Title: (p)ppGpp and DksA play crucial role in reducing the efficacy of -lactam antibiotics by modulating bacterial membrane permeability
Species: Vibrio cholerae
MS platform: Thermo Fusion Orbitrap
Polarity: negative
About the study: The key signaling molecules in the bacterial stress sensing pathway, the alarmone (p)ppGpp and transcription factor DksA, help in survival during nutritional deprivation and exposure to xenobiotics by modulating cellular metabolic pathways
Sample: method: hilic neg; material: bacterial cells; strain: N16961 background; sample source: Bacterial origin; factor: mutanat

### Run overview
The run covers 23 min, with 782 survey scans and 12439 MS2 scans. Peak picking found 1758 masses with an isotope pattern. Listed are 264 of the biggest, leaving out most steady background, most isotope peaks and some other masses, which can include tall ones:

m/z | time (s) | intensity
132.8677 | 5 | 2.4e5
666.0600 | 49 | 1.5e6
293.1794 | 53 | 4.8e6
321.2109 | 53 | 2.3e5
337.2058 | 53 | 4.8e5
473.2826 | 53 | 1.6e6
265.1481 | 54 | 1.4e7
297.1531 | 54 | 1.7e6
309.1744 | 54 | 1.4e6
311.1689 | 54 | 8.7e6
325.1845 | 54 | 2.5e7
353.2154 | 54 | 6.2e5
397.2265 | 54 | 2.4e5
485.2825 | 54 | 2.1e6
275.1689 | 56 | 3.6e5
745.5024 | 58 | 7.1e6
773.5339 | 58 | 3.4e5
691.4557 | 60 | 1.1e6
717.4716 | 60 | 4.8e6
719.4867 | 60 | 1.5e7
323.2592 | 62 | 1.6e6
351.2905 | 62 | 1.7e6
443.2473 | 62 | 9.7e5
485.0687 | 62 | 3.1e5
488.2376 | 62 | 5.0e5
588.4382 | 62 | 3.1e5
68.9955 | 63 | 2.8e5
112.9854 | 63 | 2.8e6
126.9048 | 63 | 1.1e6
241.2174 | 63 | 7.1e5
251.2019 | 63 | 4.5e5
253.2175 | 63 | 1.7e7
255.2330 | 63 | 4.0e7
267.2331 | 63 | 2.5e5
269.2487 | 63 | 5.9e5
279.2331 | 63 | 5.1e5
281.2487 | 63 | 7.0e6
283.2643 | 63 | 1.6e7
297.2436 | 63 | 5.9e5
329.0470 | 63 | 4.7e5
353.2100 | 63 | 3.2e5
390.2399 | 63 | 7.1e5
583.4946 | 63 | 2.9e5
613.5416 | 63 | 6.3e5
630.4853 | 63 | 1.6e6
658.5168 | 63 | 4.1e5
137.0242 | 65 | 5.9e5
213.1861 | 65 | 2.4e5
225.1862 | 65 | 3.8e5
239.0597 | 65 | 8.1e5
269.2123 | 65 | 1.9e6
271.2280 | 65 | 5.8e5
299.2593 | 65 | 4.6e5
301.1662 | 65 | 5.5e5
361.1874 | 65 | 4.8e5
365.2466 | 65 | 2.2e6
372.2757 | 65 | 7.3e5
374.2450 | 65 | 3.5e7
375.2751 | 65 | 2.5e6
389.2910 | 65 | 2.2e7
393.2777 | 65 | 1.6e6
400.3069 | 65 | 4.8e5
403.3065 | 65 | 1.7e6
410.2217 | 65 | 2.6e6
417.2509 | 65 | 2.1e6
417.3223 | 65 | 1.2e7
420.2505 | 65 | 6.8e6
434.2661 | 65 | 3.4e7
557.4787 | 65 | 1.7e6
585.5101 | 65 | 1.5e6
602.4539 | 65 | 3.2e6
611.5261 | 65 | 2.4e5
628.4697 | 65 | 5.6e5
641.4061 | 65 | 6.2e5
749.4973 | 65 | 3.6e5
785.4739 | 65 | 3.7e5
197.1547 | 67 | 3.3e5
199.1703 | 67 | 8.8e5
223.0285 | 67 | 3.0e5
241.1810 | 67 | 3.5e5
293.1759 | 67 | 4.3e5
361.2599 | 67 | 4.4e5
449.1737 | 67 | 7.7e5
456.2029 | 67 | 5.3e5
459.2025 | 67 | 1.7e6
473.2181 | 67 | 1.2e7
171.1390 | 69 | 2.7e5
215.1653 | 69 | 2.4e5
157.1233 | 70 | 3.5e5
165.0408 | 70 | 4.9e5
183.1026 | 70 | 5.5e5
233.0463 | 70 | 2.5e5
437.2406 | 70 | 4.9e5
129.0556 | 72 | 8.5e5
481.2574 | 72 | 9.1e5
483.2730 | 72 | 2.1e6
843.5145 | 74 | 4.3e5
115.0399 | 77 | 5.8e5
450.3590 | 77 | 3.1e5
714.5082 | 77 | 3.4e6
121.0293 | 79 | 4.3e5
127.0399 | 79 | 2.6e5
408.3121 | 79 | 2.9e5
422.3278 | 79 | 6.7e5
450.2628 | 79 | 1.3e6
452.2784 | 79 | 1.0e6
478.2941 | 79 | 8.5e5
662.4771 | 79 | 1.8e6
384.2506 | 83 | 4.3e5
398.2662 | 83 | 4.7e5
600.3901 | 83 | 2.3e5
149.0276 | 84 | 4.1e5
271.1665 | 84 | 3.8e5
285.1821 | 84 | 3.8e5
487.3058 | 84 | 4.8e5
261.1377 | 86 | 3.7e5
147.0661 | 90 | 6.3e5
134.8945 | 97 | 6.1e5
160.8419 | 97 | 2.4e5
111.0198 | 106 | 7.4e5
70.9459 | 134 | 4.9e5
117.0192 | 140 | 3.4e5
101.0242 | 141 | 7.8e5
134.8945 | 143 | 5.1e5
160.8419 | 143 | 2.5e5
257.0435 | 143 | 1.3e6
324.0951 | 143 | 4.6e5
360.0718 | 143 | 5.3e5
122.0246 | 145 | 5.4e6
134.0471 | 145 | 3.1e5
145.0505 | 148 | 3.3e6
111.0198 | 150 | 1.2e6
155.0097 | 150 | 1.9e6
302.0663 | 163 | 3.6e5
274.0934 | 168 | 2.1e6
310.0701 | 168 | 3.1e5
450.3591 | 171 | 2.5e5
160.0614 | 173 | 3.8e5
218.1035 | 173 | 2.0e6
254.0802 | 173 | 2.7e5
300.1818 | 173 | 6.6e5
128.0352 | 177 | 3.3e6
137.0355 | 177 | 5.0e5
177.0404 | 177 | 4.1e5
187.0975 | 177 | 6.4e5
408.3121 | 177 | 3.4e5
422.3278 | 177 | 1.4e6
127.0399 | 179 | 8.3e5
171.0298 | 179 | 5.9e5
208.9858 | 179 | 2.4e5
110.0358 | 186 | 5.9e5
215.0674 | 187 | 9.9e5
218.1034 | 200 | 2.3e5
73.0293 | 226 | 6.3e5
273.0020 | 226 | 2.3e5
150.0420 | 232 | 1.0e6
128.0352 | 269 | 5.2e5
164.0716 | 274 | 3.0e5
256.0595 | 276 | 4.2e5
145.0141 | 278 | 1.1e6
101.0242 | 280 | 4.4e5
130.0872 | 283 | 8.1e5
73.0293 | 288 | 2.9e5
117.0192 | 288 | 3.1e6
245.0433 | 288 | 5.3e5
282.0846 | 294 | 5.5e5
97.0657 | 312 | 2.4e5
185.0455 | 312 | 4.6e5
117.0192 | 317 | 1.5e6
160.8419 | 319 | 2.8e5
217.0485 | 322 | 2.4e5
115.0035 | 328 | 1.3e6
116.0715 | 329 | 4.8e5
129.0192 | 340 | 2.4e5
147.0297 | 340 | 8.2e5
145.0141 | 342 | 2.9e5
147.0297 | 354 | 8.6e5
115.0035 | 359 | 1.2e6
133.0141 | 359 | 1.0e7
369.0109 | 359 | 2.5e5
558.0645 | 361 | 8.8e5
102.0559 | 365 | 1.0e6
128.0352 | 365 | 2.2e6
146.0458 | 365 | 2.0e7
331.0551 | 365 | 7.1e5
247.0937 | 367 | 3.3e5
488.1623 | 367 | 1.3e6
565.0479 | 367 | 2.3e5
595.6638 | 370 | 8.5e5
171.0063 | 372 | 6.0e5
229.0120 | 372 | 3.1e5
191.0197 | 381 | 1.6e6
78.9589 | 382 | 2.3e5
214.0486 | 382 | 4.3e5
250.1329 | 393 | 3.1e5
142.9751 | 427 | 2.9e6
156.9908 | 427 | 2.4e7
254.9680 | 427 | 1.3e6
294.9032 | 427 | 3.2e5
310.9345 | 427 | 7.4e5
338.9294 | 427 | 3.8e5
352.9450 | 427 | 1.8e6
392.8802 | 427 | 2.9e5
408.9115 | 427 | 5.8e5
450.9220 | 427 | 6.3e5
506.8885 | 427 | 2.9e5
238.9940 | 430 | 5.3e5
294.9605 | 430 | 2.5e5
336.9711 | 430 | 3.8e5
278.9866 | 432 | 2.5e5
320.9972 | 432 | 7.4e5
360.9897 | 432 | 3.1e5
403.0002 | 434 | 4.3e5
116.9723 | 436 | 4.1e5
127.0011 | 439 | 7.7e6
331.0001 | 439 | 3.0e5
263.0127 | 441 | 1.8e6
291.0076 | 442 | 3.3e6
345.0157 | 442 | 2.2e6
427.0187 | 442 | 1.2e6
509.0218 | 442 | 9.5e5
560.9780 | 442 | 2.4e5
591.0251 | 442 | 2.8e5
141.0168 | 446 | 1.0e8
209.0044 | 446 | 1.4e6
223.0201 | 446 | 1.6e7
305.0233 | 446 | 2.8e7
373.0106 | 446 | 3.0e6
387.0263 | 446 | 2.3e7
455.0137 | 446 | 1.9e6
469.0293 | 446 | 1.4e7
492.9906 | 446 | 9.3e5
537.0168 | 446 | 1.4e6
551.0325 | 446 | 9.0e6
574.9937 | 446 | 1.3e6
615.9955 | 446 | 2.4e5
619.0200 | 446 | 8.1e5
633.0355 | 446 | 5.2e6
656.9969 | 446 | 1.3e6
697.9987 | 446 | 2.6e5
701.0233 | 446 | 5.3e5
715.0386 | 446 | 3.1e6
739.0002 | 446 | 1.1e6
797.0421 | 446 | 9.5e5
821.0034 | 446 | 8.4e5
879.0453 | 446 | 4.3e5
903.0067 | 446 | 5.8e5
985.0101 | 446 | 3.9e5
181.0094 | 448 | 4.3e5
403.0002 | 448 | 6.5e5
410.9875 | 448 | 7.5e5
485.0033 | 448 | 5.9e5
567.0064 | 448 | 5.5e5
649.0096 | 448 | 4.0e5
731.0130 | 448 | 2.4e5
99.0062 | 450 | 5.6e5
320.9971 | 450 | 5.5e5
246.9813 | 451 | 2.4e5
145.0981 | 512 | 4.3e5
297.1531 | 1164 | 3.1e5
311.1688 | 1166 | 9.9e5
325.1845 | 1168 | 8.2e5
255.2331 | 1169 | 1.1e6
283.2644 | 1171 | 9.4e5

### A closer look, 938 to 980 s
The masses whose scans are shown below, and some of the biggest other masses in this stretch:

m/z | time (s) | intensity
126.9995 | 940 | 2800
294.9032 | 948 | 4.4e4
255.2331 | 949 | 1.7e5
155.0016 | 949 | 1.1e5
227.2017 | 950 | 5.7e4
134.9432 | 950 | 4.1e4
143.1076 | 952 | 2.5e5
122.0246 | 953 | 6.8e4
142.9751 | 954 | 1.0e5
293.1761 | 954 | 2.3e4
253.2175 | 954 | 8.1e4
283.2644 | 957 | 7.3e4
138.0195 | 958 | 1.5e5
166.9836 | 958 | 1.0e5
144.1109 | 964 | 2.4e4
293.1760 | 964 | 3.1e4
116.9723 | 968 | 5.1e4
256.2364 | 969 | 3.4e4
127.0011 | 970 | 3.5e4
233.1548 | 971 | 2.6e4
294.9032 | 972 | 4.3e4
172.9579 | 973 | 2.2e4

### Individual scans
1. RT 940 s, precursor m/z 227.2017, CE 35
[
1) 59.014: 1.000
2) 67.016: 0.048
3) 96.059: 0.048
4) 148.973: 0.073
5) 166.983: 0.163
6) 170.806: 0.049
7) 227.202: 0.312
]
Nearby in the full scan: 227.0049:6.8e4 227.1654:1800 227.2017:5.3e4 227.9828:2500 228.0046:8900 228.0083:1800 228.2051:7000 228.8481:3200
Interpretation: Ion C14H27O2-, likely [M-H]- of C14H28O2; structure open. Likely class: Fatty Acyls.
Fragment ions:
- 59.014 C2H3O2- (loss of C12H24)
- 227.202 C14H27O2- precursor
Possible structures for C14H28O2 [M-H]- (probability):
- 0.11 Dodecyl acetate, CCCCCCCCCCCCOC(C)=O
- 0.10 Myristic acid, CCCCCCCCCCCCCC(=O)O
- 0.79 something else

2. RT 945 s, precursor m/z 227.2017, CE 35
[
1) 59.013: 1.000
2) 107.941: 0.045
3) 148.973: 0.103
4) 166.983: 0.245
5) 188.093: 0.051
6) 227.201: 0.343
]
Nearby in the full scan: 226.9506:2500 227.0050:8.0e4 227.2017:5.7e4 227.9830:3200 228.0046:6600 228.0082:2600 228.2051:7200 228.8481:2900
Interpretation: Ion C14H27O2-, likely [M-H]- of C14H28O2; structure open. Likely class: Fatty Acyls.
Fragment ions:
- 59.013 C2H3O2- (loss of C12H24)
- 227.201 C14H27O2- precursor
Possible structures for C14H28O2 [M-H]- (probability):
- 0.11 Dodecyl acetate, CCCCCCCCCCCCOC(C)=O
- 0.10 Myristic acid, CCCCCCCCCCCCCC(=O)O
- 0.79 something else

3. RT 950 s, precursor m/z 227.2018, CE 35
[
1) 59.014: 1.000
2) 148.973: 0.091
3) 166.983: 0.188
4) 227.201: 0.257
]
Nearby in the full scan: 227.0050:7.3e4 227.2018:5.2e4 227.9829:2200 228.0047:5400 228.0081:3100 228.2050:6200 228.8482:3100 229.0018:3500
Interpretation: Ion C14H27O2-, likely [M-H]- of C14H28O2; structure open. Likely class: Fatty Acyls.
Fragment ions:
- 59.014 C2H3O2- (loss of C12H24)
- 227.201 C14H27O2- precursor
Possible structures for C14H28O2 [M-H]- (probability):
- 0.11 Dodecyl acetate, CCCCCCCCCCCCOC(C)=O
- 0.10 Myristic acid, CCCCCCCCCCCCCC(=O)O
- 0.79 something else

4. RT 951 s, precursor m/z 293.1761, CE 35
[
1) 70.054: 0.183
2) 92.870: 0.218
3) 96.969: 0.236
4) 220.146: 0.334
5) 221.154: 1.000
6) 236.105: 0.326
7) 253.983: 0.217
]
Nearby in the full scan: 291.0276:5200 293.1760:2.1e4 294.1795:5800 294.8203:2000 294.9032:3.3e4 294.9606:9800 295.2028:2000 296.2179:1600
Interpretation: Ion formula C17H25O4-; adduct and structure open.
Fragment ions:
- 220.146 C14H20O2-•
- 221.154 C14H21O2- (loss of C3H4O2)
- 236.105 C13H16O4-•

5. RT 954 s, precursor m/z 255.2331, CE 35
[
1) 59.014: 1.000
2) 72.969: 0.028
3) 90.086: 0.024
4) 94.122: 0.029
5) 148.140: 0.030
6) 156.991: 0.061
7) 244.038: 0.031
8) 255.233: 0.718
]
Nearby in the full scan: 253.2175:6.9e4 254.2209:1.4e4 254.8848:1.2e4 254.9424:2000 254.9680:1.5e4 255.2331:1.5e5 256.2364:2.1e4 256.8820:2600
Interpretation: Ion formula C16H31O2-; adduct and structure open.
Fragment ions:
- 59.014 C2H3O2- (loss of C14H28)
- 255.233 C16H31O2- precursor
Possible structures for C16H32O2 [M-H]- (probability):
- 0.13 Tetradecyl acetate, CCCCCCCCCCCCCCOC(C)=O
- 0.03 tetradecan-2-yl acetate, CCCCCCCCCCCCC(C)OC(C)=O
- 0.84 something else

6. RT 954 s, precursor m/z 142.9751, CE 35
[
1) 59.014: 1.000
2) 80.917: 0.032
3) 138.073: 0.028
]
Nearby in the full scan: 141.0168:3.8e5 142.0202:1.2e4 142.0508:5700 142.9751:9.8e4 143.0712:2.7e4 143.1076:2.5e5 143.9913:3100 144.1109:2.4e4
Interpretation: Best ion formula, uncertain: C2H4ClO5-. Another ion of the same compound would help confirm this. The spectrum may be mixed.

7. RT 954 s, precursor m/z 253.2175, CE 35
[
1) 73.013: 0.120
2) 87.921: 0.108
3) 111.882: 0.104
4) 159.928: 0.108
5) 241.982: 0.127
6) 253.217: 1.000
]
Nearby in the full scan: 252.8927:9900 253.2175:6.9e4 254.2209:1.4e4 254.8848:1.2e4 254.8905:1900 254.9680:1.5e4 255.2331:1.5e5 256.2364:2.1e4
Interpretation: Best ion formula, uncertain: C16H29O2-.

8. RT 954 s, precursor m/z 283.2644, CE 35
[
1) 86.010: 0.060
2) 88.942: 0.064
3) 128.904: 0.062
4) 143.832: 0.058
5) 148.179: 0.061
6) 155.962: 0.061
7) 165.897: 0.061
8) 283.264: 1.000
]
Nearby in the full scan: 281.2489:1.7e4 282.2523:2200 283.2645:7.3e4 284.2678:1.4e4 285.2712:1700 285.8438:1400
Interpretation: Best ion formula, uncertain: C18H35O2-.

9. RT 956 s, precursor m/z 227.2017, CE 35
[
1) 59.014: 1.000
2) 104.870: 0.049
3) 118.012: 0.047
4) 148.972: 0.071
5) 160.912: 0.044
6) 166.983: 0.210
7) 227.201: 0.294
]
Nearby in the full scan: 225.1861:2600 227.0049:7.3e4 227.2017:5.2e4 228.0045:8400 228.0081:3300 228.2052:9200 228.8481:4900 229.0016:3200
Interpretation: Ion C14H27O2-, likely [M-H]- of C14H28O2; structure open. Likely class: Fatty Acyls.
Fragment ions:
- 59.014 C2H3O2- (loss of C12H24)
- 227.201 C14H27O2- precursor
Possible structures for C14H28O2 [M-H]- (probability):
- 0.11 Dodecyl acetate, CCCCCCCCCCCCOC(C)=O
- 0.10 Myristic acid, CCCCCCCCCCCCCC(=O)O
- 0.79 something else

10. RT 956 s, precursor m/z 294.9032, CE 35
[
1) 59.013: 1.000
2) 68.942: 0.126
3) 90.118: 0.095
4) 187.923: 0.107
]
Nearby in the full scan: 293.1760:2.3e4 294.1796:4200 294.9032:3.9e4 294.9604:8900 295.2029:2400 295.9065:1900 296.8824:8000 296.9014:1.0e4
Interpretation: Probably not a sample metabolite as such: salt cluster ion, C4H6O8ClK2-. This scan alone may not settle the call.

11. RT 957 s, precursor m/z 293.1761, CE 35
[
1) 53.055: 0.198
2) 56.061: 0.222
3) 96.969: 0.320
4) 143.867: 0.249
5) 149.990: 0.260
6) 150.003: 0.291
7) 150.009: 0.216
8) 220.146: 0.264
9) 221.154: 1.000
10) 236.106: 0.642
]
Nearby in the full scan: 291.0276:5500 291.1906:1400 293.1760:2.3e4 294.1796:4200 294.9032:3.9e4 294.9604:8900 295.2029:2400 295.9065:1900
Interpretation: Ion formula C17H25O4-; adduct and structure open. This scan alone may not settle the call.
Fragment ions:
- 220.146 C14H20O2-•
- 221.154 C14H21O2- (loss of C3H4O2)
- 236.106 C13H16O4-•

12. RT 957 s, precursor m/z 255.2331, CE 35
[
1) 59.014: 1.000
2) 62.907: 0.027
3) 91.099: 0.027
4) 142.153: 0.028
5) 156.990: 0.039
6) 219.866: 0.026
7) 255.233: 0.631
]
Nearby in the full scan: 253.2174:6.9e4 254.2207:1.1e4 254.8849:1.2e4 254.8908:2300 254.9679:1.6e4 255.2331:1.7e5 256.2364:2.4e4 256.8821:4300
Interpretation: Ion C16H31O2-, likely [M-H]- of C16H32O2; structure open.
Fragment ions:
- 59.014 C2H3O2- (loss of C14H28)
- 255.233 C16H31O2- precursor
Possible structures for C16H32O2 [M-H]- (probability):
- 0.14 Tetradecyl acetate, CCCCCCCCCCCCCCOC(C)=O
- 0.04 tetradecan-2-yl acetate, CCCCCCCCCCCCC(C)OC(C)=O
- 0.03 tetradecan-5-yl acetate, CCCCCCCCCC(CCCC)OC(C)=O
- 0.79 something else

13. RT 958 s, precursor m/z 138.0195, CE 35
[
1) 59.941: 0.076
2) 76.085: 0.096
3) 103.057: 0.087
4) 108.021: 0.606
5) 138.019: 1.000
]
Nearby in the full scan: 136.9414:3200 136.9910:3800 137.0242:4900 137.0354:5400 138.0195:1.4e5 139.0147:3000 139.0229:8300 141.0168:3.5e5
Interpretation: Ion C6H4NO3-, likely [M-H]- of C6H5NO3; structure open.

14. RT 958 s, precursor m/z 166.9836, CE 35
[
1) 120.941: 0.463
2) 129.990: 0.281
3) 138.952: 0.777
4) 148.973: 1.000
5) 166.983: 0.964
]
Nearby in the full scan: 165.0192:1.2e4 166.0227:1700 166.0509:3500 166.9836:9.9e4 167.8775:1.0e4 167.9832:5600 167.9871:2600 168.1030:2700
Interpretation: Likely inorganic or metal-containing ion.

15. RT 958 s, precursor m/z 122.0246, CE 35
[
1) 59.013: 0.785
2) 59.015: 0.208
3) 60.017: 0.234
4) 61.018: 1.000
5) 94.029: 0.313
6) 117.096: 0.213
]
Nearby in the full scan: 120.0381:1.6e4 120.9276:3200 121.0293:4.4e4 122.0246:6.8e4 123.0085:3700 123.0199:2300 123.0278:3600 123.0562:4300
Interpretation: Ion C6H4NO2-, likely [M-H]- of C6H5NO2; structure open.

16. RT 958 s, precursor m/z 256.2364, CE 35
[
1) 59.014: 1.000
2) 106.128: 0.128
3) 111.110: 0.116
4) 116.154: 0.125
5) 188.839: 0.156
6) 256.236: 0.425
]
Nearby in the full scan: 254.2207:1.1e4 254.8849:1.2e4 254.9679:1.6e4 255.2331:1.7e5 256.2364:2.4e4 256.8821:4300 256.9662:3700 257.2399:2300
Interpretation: Ion C16H31O2-, likely [M-H]- of C16H32O2; structure open. The selected precursor is its M+1 isotope peak.

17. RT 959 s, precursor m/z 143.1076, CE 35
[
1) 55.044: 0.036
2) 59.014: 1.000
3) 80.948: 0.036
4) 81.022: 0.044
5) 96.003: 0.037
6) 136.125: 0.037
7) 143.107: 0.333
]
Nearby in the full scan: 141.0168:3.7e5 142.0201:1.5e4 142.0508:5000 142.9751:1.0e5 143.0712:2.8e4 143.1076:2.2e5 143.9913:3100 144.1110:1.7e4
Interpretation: Ion C8H15O2-, likely [M-H]- of C8H16O2; structure open.
Fragment ions:
- 59.014 C2H3O2- (loss of C6H12)
- 143.107 C8H15O2- precursor
Possible structures for C8H16O2 [M-H]- (probability):
- 0.25 Hexyl acetate, CCCCCCOC(C)=O
- 0.75 something else

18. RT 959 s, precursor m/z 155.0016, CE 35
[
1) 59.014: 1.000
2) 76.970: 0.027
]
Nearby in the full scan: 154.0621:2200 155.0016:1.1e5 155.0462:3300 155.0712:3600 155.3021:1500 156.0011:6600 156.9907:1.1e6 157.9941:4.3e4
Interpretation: Best ion formula, uncertain: C3H7O5S-. This spectrum alone may not be enough to confirm it.
Fragment ions:
- 59.014 C2H3O2- (loss of CH4O3S)
Possible structures for C3H8O5S [M-H]- (probability):
- 0.45 LLQ, O=S(=O)(O)CC(O)CO
- 0.03 2,2-dihydroxypropane-1-sulfonic acid, CC(O)(O)CS(=O)(=O)O
- 0.52 something else

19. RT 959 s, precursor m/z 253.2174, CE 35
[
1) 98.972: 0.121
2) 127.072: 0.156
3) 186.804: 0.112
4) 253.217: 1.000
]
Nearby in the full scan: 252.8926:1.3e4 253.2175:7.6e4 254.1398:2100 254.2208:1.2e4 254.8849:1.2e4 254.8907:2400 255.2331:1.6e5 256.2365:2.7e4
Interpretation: Ion formula C16H29O2-; adduct and structure open.

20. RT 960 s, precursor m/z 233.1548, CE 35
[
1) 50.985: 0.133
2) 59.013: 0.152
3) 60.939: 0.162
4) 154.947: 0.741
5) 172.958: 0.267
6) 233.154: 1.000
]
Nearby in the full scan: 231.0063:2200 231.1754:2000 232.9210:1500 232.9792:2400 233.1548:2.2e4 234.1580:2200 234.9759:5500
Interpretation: Best ion formula, uncertain: C15H21O2-. Some main peaks are unassigned, so the spectrum may be mixed.

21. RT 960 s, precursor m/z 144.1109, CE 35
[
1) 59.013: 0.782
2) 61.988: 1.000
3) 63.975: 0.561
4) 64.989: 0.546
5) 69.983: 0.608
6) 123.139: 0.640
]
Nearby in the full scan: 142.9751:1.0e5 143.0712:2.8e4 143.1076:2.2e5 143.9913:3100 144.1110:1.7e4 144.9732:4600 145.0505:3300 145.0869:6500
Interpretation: Best ion formula, uncertain: C8H15O2-. The selected precursor is its M+1 isotope peak.

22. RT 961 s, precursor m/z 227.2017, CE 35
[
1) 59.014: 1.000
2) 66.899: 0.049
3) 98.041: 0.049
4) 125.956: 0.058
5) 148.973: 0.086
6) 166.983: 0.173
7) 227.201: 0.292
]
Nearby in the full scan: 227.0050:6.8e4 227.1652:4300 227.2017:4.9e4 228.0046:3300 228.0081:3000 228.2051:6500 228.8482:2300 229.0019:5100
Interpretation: Ion C14H27O2-, likely [M-H]- of C14H28O2; structure open. Likely class: Fatty Acyls.
Fragment ions:
- 59.014 C2H3O2- (loss of C12H24)
- 227.201 C14H27O2- precursor
Possible structures for C14H28O2 [M-H]- (probability):
- 0.11 Dodecyl acetate, CCCCCCCCCCCCOC(C)=O
- 0.10 Myristic acid, CCCCCCCCCCCCCC(=O)O
- 0.79 something else

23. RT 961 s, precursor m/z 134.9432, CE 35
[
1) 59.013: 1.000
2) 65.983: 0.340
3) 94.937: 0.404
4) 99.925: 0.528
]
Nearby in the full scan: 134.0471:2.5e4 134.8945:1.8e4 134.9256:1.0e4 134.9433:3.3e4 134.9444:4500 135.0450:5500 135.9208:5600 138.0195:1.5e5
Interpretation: Likely inorganic or metal-containing ion. The spectrum may be mixed.

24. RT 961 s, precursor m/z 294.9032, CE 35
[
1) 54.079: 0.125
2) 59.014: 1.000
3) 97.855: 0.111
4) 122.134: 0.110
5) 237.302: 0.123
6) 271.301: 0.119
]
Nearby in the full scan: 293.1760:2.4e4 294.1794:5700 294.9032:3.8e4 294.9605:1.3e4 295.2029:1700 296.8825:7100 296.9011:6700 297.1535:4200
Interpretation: Probably not a sample metabolite as such: salt cluster ion, C4H6O8ClK2-. This scan alone may not settle the call.

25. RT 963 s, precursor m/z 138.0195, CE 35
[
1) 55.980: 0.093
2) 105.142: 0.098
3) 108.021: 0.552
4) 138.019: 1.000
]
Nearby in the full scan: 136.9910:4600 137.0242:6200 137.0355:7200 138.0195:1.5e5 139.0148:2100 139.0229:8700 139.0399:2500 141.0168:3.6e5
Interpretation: Ion C6H4NO3-, likely [M-H]- of C6H5NO3; structure open.

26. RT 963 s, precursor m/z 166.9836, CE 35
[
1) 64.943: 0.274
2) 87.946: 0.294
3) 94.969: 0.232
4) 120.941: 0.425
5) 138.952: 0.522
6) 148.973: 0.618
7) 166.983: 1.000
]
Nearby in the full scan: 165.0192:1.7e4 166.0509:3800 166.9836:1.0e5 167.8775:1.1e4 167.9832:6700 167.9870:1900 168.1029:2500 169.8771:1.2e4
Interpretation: Likely inorganic or metal-containing ion. This scan alone may not settle the call.

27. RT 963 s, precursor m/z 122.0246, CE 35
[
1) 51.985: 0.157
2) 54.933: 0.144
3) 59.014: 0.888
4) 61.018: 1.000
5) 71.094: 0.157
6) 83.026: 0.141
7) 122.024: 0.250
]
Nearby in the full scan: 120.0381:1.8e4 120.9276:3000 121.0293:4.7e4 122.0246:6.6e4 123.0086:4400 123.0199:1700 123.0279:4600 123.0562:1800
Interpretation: Best ion formula, uncertain: C6H4NO2-.

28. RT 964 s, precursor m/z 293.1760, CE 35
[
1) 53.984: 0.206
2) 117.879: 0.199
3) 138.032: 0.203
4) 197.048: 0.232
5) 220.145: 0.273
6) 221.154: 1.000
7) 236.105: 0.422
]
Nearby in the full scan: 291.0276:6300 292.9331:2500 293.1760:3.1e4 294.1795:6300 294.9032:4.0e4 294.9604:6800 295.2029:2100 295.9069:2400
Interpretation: Ion formula C17H25O4-; adduct and structure open.
Fragment ions:
- 138.032 C7H6O3-•
- 220.145 C14H20O2-•
- 221.154 C14H21O2- (loss of C3H4O2)
- 236.105 C13H16O4-•

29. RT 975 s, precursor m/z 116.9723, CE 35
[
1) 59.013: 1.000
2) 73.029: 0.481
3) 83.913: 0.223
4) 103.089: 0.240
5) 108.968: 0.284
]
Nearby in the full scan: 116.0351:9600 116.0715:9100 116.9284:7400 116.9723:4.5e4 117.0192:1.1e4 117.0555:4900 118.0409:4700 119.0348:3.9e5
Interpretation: No formula scored well. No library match.

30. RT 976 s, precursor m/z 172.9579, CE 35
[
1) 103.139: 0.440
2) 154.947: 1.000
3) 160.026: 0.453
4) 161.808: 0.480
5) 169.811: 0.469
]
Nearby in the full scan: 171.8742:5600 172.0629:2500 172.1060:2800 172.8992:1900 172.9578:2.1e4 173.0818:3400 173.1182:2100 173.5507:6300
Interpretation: Likely inorganic or metal-containing ion.

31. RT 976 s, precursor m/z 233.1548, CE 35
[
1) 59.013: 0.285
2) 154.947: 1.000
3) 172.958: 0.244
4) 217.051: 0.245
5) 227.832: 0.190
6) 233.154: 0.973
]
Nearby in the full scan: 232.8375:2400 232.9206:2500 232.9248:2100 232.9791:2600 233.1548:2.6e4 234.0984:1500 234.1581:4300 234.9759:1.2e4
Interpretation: Best ion formula, uncertain: C15H21O2-. This scan alone may not settle the call. Some main peaks are unassigned, so the spectrum may be mixed.

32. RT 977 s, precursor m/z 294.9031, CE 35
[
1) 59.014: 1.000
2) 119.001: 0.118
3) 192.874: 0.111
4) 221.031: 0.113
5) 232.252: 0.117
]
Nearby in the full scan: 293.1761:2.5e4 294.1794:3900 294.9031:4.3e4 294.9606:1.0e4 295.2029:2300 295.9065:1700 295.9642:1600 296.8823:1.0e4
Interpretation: Probably not a sample metabolite as such: salt cluster ion, C4H6O8ClK2-. This scan alone may not settle the call.

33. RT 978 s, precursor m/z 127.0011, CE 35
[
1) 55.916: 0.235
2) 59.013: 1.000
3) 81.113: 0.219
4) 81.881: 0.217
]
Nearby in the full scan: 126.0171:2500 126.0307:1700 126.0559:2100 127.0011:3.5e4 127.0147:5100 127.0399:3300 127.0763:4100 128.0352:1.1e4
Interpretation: Ion C3H4NaO4-, likely [M+Na-2H]- of C3H6O4; structure open. Another ion of the same compound would help confirm this.
Fragment ions:
- 59.013 C2H3O2- (loss of CHNaO2)

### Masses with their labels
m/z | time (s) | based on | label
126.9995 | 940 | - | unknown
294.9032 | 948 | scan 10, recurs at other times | probably a salt cluster ion (perhaps background, or a peak's tail)
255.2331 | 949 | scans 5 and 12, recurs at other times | probably C16H32O2 [M-H]- (perhaps background, or a peak's tail)
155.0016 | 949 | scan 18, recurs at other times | tentatively C3H7O5S- (perhaps background, or a peak's tail)
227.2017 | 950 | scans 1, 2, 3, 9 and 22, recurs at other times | probably C14H28O2 [M-H]- (perhaps background, or a peak's tail)
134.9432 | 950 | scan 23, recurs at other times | probably an inorganic or metal-containing ion (perhaps background, or a peak's tail)
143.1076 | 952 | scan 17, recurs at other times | probably C8H16O2 [M-H]- (perhaps background, or a peak's tail)
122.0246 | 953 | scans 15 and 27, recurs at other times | probably C6H5NO2 [M-H]- (perhaps background, or a peak's tail)
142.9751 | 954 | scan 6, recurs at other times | tentatively C2H4ClO5- (the spectrum may be mixed) (perhaps background, or a peak's tail)
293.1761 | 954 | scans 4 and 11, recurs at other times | C17H25O4- (perhaps background, or a peak's tail)
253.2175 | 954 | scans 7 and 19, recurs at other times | tentatively C16H29O2- (perhaps background, or a peak's tail)
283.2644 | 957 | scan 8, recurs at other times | tentatively C18H35O2- (perhaps background, or a peak's tail)
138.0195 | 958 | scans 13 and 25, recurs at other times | probably C6H5NO3 [M-H]- (perhaps background, or a peak's tail)
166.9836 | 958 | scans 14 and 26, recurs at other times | probably an inorganic or metal-containing ion (perhaps background, or a peak's tail)
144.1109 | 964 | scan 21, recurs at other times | perhaps an isotope peak of C8H15O2- (perhaps background, or a peak's tail)
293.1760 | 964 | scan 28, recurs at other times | C17H25O4- (perhaps background, or a peak's tail)
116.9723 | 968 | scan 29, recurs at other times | unknown (perhaps background, or a peak's tail)
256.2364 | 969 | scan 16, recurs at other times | perhaps an isotope peak of C16H31O2- (perhaps background, or a peak's tail)
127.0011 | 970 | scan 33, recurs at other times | probably C3H6O4 [M+Na-2H]- (perhaps background, or a peak's tail)
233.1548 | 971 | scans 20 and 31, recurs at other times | tentatively C15H21O2- (the spectrum may be mixed) (perhaps background, or a peak's tail)
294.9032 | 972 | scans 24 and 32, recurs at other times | probably a salt cluster ion (perhaps background, or a peak's tail)
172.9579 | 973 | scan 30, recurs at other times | probably an inorganic or metal-containing ion (perhaps background, or a peak's tail)